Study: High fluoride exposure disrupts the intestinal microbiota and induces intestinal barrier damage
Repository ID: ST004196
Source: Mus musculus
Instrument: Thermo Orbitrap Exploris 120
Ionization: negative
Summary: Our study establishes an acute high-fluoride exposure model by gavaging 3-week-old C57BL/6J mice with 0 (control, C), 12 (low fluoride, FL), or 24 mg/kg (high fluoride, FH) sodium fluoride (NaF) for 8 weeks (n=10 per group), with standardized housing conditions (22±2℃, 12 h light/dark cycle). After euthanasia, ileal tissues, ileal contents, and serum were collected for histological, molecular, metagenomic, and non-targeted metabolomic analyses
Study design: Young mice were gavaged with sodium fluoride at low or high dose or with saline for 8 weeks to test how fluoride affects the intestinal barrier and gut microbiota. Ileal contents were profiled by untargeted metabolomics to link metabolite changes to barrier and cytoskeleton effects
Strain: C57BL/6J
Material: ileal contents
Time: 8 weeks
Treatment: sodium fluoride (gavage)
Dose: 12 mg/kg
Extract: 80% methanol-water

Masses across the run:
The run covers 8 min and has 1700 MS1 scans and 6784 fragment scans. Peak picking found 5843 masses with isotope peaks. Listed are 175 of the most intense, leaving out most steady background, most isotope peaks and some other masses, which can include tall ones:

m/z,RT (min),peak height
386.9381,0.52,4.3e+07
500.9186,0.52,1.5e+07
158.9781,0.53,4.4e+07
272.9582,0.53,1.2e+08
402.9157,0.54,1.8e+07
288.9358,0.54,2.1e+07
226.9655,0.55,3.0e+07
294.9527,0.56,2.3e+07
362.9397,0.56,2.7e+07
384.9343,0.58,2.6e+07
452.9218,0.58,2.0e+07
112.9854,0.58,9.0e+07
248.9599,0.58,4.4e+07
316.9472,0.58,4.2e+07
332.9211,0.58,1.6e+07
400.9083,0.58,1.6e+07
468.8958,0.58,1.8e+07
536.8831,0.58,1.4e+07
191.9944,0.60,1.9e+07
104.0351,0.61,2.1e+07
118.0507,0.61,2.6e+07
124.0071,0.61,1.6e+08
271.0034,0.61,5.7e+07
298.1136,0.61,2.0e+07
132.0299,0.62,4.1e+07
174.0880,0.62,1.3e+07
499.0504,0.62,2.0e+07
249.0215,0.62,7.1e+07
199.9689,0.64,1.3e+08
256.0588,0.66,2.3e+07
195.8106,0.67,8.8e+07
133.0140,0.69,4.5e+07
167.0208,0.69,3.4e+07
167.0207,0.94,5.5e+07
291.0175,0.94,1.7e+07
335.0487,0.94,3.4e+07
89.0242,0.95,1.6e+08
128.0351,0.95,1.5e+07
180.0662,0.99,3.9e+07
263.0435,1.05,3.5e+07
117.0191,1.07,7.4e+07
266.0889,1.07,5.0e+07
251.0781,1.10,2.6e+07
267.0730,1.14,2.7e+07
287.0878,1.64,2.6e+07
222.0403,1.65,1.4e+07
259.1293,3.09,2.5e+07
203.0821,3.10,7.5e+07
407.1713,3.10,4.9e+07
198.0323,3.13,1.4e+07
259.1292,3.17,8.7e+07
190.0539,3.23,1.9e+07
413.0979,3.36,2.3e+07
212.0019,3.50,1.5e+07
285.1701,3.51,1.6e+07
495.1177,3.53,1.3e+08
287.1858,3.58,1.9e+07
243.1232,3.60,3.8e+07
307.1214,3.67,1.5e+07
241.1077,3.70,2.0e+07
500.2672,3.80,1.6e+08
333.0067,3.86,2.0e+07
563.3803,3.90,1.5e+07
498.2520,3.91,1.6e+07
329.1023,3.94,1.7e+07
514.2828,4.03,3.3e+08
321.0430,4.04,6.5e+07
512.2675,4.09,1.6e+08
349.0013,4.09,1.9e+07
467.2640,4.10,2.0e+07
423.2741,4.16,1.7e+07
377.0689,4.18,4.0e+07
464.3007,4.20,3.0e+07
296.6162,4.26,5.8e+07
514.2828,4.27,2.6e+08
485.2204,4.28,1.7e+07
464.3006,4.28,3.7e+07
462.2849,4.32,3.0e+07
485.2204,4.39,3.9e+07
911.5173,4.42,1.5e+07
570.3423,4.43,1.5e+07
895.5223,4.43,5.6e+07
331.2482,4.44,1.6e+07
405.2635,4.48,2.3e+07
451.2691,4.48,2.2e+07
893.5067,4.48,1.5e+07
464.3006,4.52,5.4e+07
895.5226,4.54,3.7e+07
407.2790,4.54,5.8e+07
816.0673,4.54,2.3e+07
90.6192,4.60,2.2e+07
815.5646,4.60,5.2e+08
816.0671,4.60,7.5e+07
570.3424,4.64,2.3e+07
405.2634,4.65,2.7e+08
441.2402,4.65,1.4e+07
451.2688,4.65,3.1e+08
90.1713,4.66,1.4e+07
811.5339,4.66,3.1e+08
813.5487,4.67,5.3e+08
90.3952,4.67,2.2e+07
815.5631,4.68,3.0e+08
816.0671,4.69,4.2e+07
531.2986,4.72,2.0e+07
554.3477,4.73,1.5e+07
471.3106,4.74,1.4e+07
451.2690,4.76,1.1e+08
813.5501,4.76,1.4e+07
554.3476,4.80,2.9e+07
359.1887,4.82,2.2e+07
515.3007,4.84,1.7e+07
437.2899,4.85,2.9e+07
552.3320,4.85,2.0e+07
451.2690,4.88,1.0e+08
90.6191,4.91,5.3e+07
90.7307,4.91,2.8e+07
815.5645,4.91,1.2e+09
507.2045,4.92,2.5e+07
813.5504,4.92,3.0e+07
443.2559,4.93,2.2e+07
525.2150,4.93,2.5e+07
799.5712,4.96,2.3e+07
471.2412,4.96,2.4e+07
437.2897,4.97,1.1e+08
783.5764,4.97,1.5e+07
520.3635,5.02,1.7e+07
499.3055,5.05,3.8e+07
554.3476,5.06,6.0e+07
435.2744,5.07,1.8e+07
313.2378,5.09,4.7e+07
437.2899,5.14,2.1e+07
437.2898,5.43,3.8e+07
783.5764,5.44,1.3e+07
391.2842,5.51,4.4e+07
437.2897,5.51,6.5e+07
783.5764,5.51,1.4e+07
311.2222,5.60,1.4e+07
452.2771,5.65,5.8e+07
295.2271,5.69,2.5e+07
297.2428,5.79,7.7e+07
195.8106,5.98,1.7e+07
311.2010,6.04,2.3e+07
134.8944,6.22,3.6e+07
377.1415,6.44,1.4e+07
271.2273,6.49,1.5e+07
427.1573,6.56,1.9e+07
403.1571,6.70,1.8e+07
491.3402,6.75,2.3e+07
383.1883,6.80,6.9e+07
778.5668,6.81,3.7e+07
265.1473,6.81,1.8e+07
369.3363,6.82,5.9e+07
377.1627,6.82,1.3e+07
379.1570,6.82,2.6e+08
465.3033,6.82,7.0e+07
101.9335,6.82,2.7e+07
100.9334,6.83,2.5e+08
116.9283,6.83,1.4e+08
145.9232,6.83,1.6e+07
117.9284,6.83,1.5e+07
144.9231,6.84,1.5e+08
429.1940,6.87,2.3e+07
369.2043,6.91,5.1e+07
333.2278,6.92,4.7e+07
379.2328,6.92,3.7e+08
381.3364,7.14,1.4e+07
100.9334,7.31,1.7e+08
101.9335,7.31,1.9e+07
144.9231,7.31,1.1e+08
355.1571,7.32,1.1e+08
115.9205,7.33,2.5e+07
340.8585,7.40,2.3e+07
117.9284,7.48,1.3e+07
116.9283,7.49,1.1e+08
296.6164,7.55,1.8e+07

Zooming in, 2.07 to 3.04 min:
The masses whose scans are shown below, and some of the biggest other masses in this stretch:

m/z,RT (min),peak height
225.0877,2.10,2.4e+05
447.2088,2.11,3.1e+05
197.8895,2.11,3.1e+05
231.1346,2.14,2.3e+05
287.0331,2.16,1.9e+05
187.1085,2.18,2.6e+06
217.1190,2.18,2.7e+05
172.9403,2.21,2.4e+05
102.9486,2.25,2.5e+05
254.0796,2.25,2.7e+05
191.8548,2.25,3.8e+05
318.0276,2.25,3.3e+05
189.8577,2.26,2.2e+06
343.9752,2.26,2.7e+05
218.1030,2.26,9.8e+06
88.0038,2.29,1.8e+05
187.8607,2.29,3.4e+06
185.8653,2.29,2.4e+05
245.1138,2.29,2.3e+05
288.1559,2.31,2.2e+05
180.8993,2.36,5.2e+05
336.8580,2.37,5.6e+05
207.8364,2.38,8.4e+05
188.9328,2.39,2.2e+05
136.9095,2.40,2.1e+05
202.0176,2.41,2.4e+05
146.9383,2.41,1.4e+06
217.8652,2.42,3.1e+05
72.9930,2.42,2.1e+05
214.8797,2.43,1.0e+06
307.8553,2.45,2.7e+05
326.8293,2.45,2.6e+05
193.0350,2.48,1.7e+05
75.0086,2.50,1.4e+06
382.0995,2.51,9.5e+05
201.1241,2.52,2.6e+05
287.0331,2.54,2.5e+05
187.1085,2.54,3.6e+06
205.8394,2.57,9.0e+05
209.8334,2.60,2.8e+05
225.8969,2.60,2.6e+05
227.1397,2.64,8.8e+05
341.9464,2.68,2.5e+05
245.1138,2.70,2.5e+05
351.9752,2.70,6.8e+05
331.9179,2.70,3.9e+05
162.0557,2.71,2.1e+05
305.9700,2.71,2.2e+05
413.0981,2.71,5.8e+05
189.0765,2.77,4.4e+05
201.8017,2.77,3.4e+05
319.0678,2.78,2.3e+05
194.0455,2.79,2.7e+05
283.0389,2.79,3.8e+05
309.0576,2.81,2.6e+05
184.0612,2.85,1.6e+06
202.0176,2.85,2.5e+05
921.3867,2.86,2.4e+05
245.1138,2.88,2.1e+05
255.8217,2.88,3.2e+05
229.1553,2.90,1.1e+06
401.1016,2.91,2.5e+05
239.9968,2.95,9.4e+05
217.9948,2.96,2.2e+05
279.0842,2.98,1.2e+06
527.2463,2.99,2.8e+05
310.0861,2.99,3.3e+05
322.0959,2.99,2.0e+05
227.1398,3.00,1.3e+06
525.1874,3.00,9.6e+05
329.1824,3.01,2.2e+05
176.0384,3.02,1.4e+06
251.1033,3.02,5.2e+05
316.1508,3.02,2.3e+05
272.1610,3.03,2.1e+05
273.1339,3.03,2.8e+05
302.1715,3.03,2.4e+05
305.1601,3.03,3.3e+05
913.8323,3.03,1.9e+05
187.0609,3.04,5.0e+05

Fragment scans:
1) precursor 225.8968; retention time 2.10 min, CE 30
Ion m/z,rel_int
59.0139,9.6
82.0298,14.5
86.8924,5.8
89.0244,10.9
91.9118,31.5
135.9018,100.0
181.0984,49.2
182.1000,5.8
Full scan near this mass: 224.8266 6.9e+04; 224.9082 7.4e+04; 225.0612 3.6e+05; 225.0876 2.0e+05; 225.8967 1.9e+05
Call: Reads as inorganic or metal-containing ion. This scan alone may not settle the call.

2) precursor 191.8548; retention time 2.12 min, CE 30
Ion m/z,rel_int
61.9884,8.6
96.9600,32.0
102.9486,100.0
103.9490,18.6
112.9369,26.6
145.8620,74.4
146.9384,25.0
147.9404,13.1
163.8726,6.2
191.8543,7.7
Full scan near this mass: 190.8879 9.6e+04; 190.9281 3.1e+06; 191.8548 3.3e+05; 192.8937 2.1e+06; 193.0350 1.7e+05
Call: Reads as inorganic or metal-containing ion.

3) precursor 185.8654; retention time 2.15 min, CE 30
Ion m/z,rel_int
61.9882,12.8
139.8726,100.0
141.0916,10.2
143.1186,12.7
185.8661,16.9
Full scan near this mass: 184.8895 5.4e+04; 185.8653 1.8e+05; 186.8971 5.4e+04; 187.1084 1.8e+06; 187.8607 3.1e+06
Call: Reads as inorganic or metal-containing ion.

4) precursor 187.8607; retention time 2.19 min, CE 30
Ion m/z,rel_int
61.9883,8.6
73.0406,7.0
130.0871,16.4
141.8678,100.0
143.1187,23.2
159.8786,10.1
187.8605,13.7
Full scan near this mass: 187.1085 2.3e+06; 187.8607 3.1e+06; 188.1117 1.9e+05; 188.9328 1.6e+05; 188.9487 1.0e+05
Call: Reads as inorganic or metal-containing ion.

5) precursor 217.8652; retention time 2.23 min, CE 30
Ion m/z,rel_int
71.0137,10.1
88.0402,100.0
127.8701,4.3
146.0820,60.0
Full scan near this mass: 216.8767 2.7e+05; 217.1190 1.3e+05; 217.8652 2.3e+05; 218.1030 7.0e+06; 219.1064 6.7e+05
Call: Reads as inorganic or metal-containing ion. This scan alone may not settle the call. The spectrum may be mixed.

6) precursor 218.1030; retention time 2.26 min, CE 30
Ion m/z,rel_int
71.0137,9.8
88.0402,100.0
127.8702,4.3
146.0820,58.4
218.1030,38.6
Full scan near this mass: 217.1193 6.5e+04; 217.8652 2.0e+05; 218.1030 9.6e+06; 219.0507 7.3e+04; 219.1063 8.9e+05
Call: Ion formula C9H16NO5-; adduct and structure open. Class: Organooxygen compounds.
Assigned peaks: m/z 71.0137 C3H3O2-; m/z 88.0402 C3H6NO2-; m/z 146.0820 C6H12NO3-; m/z 218.1030 C9H16NO5- (precursor)

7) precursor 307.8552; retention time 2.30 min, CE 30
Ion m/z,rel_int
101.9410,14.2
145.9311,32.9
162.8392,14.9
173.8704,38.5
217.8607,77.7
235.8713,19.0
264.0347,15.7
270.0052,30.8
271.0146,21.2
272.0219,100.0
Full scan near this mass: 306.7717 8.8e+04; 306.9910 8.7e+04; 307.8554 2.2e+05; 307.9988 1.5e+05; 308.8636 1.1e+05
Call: Reads as inorganic or metal-containing ion.

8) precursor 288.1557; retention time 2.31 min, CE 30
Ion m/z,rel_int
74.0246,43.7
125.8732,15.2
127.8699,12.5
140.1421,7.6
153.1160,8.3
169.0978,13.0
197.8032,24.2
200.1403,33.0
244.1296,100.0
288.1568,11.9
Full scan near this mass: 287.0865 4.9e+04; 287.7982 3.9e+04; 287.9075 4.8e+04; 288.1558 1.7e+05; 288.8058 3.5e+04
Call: C12H22N3O5-; most likely C12H23N3O5 as [M-H]-. No structure assigned.
Assigned peaks: m/z 74.0246 C2H4NO2-; m/z 169.0978 C8H13N2O2-; m/z 200.1403 C9H18N3O2-; m/z 244.1296 C10H18N3O4-; m/z 288.1568 C12H22N3O5- (precursor)
Structure candidates for C12H23N3O5 [M-H]-, most likely first: 9% Gly-Ile-Thr, CCC(C)C(NC(=O)CN)C(=O)NC(C(=O)O)C(C)O; 5% Leu-Gly-Thr, CC(C)CC(N)C(=O)NCC(=O)NC(C(=O)O)C(C)O; 3% Gly-Leu-Thr, CC(C)CC(NC(=O)CN)C(=O)NC(C(=O)O)C(C)O; 83% other

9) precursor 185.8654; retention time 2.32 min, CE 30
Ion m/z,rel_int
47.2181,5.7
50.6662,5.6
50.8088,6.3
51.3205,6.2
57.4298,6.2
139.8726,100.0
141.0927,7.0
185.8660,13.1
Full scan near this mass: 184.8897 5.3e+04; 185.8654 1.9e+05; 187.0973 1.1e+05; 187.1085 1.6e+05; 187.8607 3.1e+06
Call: Reads as inorganic or metal-containing ion.

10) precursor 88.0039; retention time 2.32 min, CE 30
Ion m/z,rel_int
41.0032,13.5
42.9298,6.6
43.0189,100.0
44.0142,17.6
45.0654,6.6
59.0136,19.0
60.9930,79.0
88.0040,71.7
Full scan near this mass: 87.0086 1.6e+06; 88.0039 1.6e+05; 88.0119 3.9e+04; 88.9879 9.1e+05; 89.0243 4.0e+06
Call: Precursor loses HCN to 60.9930, CO2 to 44.0142.

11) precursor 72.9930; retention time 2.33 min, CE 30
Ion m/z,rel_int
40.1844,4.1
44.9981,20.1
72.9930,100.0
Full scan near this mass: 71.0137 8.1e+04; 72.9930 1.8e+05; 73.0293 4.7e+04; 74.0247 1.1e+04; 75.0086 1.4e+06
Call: Ion formula C2HO3-; adduct and structure open. This scan alone may not settle the call.
Assigned peaks: m/z 44.9981 CHO2-; m/z 72.9930 C2HO3- (precursor)
Structure candidates for C2H2O3 [M-H]-, most likely first: 19% glyoxylate, O=CC(=O)O; 81% other

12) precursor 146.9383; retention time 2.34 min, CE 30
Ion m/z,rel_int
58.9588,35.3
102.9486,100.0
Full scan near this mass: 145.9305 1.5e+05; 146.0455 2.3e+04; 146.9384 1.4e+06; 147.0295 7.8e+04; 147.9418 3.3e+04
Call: Likely iron adduct ion: FeC2H3O4-.

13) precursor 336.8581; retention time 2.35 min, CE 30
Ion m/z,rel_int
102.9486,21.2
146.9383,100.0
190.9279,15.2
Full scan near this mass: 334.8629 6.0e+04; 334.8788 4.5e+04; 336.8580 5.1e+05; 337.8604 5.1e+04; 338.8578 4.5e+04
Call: Reads as inorganic or metal-containing ion.

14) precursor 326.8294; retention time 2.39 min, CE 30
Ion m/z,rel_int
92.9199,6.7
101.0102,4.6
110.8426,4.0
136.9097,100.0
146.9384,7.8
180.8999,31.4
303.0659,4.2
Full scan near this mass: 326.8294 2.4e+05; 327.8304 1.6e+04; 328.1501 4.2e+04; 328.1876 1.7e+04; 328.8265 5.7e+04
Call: Reads as inorganic or metal-containing ion.

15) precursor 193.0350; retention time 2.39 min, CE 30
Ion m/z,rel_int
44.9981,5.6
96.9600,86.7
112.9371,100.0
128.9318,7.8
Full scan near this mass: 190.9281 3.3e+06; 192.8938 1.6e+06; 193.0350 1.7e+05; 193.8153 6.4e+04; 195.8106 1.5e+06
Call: Tentative composition C6H9O7-. Much of the strong signal is not assigned to this ion. The spectrum may be mixed.

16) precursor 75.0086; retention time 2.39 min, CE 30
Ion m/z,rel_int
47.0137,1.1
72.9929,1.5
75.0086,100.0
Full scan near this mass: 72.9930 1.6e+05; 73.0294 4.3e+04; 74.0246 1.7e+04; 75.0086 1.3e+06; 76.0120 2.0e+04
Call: Ion formula C2H3O3-; adduct and structure open. May be an in-source fragment.

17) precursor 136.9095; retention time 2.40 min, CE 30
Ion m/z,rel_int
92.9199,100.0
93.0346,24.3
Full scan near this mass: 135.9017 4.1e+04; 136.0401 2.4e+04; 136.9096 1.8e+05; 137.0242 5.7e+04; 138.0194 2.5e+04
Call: Precursor loses CO2 to 92.9199.

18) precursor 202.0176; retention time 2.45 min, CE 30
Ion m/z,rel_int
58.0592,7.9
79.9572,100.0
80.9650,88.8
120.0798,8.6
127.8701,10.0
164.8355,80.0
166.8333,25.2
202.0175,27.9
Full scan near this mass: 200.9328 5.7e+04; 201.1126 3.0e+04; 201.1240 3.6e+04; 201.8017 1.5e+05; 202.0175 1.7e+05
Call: C7H8NO4S-; most likely C7H9NO4S as [M-H]-. No structure assigned.
Assigned peaks: m/z 80.9650 HO3S-; m/z 202.0175 C7H8NO4S- (precursor)

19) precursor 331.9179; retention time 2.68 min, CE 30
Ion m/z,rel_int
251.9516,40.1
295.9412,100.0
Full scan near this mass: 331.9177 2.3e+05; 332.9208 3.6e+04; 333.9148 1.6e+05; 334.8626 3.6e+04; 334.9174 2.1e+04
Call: Precursor loses HCl to 295.9412, HPO3 to 251.9516.

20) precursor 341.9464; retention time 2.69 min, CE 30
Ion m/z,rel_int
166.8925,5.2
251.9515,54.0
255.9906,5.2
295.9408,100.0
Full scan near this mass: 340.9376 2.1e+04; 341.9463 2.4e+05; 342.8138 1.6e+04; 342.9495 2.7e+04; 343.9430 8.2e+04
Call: Reads as inorganic or metal-containing ion.

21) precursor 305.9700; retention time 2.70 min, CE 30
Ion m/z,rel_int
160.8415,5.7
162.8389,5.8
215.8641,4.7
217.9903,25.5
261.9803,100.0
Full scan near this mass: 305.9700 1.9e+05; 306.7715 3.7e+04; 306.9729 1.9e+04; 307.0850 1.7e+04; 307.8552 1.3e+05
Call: Reads as inorganic or metal-containing ion.

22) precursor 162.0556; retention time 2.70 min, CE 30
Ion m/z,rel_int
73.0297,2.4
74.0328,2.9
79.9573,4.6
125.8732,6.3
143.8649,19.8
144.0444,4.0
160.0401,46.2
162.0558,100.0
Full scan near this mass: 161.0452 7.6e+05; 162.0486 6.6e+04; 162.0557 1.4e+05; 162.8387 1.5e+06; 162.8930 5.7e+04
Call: C9H8NO2-; most likely C9H9NO2 as [M-H]-. No structure assigned. The spectrum may be mixed.

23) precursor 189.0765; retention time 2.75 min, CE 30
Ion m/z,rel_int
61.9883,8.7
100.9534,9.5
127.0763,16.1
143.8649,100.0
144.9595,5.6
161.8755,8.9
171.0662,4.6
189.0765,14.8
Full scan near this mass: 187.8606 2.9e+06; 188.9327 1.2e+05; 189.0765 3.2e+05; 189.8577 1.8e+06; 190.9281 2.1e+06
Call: C8H13O5-; most likely C8H14O5 as [M-H]-. No structure assigned. Much of the strong signal is not assigned to this ion. The spectrum may be mixed.

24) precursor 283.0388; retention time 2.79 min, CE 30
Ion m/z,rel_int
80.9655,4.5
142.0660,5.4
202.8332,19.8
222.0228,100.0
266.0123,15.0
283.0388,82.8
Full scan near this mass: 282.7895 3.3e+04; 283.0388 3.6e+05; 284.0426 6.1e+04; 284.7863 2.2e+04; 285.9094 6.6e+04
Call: C11H11N2O5S-; most likely C11H12N2O5S as [M-H]-. No structure assigned.
Assigned peaks: m/z 80.9655 HO3S-; m/z 142.0660 C10H8N-; m/z 222.0228 C10H8NO3S-; m/z 266.0123 C11H8NO5S-; m/z 283.0388 C11H11N2O5S- (precursor)
Structure candidates for C11H12N2O5S [M-H]-, most likely first: 12% NC(Cc1c[nH]c2ccc(S(=O)(=O)O)cc12)C(=O)O (in silico); 7% 2-amino-3-(2-sulfo-1H-indol-3-yl)propanoic acid, NC(Cc1c(S(=O)(=O)O)[nH]c2ccccc12)C(=O)O; 6% 2-amino-3-(1-sulfoindol-3-yl)propanoic acid, NC(Cc1cn(S(=O)(=O)O)c2ccccc12)C(=O)O; 75% other

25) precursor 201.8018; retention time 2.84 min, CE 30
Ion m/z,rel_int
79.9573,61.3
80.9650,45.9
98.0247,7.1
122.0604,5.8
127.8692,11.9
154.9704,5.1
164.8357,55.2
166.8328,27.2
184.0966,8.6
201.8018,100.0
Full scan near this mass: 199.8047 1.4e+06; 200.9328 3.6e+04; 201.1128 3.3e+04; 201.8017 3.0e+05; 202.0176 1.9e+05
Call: Reads as inorganic or metal-containing ion. The spectrum may be mixed.

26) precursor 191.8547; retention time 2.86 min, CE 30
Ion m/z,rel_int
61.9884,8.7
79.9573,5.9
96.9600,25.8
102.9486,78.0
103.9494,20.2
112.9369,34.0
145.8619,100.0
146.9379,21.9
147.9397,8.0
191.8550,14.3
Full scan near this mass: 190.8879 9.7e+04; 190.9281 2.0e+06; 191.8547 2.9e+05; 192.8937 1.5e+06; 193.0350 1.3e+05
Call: Reads as inorganic or metal-containing ion.

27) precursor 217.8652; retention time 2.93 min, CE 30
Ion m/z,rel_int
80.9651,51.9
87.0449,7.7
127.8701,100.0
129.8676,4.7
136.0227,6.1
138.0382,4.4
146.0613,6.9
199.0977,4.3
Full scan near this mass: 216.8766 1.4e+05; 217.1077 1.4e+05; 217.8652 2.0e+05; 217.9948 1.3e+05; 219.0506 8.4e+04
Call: Reads as inorganic or metal-containing ion. This scan alone may not settle the call. The spectrum may be mixed.

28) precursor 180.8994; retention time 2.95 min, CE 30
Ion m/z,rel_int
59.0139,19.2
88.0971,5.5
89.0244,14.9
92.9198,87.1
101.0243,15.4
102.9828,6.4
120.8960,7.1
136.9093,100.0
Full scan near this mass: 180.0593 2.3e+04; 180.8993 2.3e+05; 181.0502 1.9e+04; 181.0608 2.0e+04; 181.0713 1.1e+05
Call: Reads as inorganic or metal-containing ion. This scan alone may not settle the call.

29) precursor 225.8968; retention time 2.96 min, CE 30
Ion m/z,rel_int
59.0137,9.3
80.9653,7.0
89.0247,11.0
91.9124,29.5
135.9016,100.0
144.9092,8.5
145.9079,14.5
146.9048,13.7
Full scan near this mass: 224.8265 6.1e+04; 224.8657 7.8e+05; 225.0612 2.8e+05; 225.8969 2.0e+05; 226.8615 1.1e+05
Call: Reads as inorganic or metal-containing ion.

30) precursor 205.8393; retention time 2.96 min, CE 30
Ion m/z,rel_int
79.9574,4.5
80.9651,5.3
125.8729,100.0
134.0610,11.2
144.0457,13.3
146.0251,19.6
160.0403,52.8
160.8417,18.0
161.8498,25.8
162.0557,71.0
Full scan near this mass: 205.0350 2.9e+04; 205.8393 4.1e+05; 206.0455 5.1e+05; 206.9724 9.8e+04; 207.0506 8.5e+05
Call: Reads as inorganic or metal-containing ion. This scan alone may not settle the call. The spectrum may be mixed.

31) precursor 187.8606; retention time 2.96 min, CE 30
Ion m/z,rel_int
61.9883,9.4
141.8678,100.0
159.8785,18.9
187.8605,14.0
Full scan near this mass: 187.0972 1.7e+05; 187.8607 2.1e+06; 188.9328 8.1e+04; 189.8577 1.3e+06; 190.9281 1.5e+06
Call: Reads as inorganic or metal-containing ion.

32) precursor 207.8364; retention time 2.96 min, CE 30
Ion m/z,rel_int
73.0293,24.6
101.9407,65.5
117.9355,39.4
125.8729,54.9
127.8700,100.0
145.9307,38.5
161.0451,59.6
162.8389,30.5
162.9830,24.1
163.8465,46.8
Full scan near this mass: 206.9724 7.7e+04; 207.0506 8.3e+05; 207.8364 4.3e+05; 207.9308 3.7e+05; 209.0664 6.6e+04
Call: Reads as inorganic or metal-containing ion. The spectrum may be mixed.

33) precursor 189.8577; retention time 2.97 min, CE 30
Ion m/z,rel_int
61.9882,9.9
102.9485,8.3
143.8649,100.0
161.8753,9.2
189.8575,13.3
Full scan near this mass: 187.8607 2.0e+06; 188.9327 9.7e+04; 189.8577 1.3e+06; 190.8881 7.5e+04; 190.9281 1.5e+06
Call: Reads as inorganic or metal-containing ion. This scan alone may not settle the call.

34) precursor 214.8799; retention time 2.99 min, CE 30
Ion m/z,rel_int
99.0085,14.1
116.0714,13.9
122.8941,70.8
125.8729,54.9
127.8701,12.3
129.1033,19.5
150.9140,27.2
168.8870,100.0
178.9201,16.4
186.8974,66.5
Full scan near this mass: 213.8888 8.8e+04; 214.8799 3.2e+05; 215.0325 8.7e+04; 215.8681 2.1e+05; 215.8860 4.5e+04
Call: Reads as inorganic or metal-containing ion.

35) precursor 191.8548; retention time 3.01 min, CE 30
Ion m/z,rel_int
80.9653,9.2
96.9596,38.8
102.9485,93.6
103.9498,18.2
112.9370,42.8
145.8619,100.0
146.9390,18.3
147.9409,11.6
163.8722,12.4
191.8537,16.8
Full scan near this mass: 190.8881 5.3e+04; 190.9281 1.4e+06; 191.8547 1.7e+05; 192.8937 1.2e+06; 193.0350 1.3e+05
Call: Reads as inorganic or metal-containing ion.

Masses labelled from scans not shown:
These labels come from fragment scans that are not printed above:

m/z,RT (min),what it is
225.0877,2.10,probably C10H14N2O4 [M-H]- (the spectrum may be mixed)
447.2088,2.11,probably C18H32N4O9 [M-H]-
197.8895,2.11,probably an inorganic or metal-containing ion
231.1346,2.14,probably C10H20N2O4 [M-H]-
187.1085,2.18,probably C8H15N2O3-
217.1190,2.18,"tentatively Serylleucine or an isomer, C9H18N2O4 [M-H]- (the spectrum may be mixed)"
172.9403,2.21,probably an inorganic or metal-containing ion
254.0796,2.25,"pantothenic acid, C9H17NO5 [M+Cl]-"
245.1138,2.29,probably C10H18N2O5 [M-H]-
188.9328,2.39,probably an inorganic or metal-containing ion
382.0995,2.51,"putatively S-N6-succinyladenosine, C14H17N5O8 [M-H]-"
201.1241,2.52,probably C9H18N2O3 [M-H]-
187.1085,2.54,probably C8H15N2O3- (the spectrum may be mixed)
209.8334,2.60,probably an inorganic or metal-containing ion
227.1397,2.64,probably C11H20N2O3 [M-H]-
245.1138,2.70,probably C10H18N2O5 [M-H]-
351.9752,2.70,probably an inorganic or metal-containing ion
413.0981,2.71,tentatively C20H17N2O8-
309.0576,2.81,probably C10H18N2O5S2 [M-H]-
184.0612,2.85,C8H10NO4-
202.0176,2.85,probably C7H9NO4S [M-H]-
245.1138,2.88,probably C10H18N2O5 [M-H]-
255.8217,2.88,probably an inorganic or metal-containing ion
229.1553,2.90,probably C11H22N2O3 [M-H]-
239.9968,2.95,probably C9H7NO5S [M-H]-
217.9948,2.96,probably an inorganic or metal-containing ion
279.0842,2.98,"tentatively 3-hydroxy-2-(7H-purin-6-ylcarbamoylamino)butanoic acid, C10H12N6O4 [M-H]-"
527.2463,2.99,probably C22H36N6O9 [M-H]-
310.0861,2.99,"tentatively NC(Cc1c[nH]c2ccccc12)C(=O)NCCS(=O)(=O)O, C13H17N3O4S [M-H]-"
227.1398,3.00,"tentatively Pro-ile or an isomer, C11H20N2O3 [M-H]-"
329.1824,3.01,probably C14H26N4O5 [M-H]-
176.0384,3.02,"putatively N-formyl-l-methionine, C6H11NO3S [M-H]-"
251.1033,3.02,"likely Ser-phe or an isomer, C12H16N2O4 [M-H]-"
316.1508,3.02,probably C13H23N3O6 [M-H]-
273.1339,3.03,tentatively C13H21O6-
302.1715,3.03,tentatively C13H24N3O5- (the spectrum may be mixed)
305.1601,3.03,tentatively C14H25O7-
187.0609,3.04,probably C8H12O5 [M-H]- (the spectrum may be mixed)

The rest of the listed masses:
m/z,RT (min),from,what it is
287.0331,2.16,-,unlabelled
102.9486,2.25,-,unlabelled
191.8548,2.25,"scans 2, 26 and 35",probably an inorganic or metal-containing ion
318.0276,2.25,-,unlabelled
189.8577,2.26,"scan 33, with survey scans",probably an isotope peak of 187.8607
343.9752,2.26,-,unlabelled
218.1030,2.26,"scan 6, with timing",probably [M-H]- of the molecule that gives 254.0796 (pantothenic acid)
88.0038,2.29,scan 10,unlabelled
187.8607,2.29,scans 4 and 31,probably an inorganic or metal-containing ion
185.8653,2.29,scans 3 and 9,probably an inorganic or metal-containing ion
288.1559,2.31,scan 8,probably C12H23N3O5 [M-H]-
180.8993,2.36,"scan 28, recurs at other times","probably an inorganic or metal-containing ion (perhaps background, or a peak's tail)"
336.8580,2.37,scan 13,probably an inorganic or metal-containing ion
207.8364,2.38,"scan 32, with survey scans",probably an isotope peak of 205.8394
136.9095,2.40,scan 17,unlabelled
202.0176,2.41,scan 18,probably C7H9NO4S [M-H]-
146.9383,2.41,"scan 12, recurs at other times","probably an iron adduct ion (perhaps background, or a peak's tail)"
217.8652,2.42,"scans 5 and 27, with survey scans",probably an isotope peak of 215.8681
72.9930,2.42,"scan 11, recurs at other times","probably C2HO3- (perhaps background, or a peak's tail)"
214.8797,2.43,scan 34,probably an inorganic or metal-containing ion
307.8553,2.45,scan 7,probably an inorganic or metal-containing ion
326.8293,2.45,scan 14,probably an inorganic or metal-containing ion
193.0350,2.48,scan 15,tentatively C6H9O7- (the spectrum may be mixed)
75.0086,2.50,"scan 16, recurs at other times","probably C2H3O3- (perhaps background, or a peak's tail)"
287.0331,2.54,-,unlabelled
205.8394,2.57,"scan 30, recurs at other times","probably an inorganic or metal-containing ion (perhaps background, or a peak's tail)"
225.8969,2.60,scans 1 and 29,probably an inorganic or metal-containing ion
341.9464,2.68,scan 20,probably an inorganic or metal-containing ion
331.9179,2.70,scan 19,unlabelled
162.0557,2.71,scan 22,probably C9H9NO2 [M-H]- (the spectrum may be mixed)
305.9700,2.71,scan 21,probably an inorganic or metal-containing ion
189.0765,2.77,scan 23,probably C8H14O5 [M-H]- (the spectrum may be mixed)
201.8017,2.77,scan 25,probably an inorganic or metal-containing ion
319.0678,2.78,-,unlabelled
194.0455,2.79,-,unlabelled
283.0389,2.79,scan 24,probably C11H12N2O5S [M-H]-
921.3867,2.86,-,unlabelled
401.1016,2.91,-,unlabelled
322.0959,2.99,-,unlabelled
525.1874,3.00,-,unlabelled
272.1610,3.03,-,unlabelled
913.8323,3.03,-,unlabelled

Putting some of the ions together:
- At 2.25 min, 2 masses probably come from one molecule, pantothenic acid (C9H17NO5): 254.0796 [M+Cl]- and 218.1030 [M-H]-.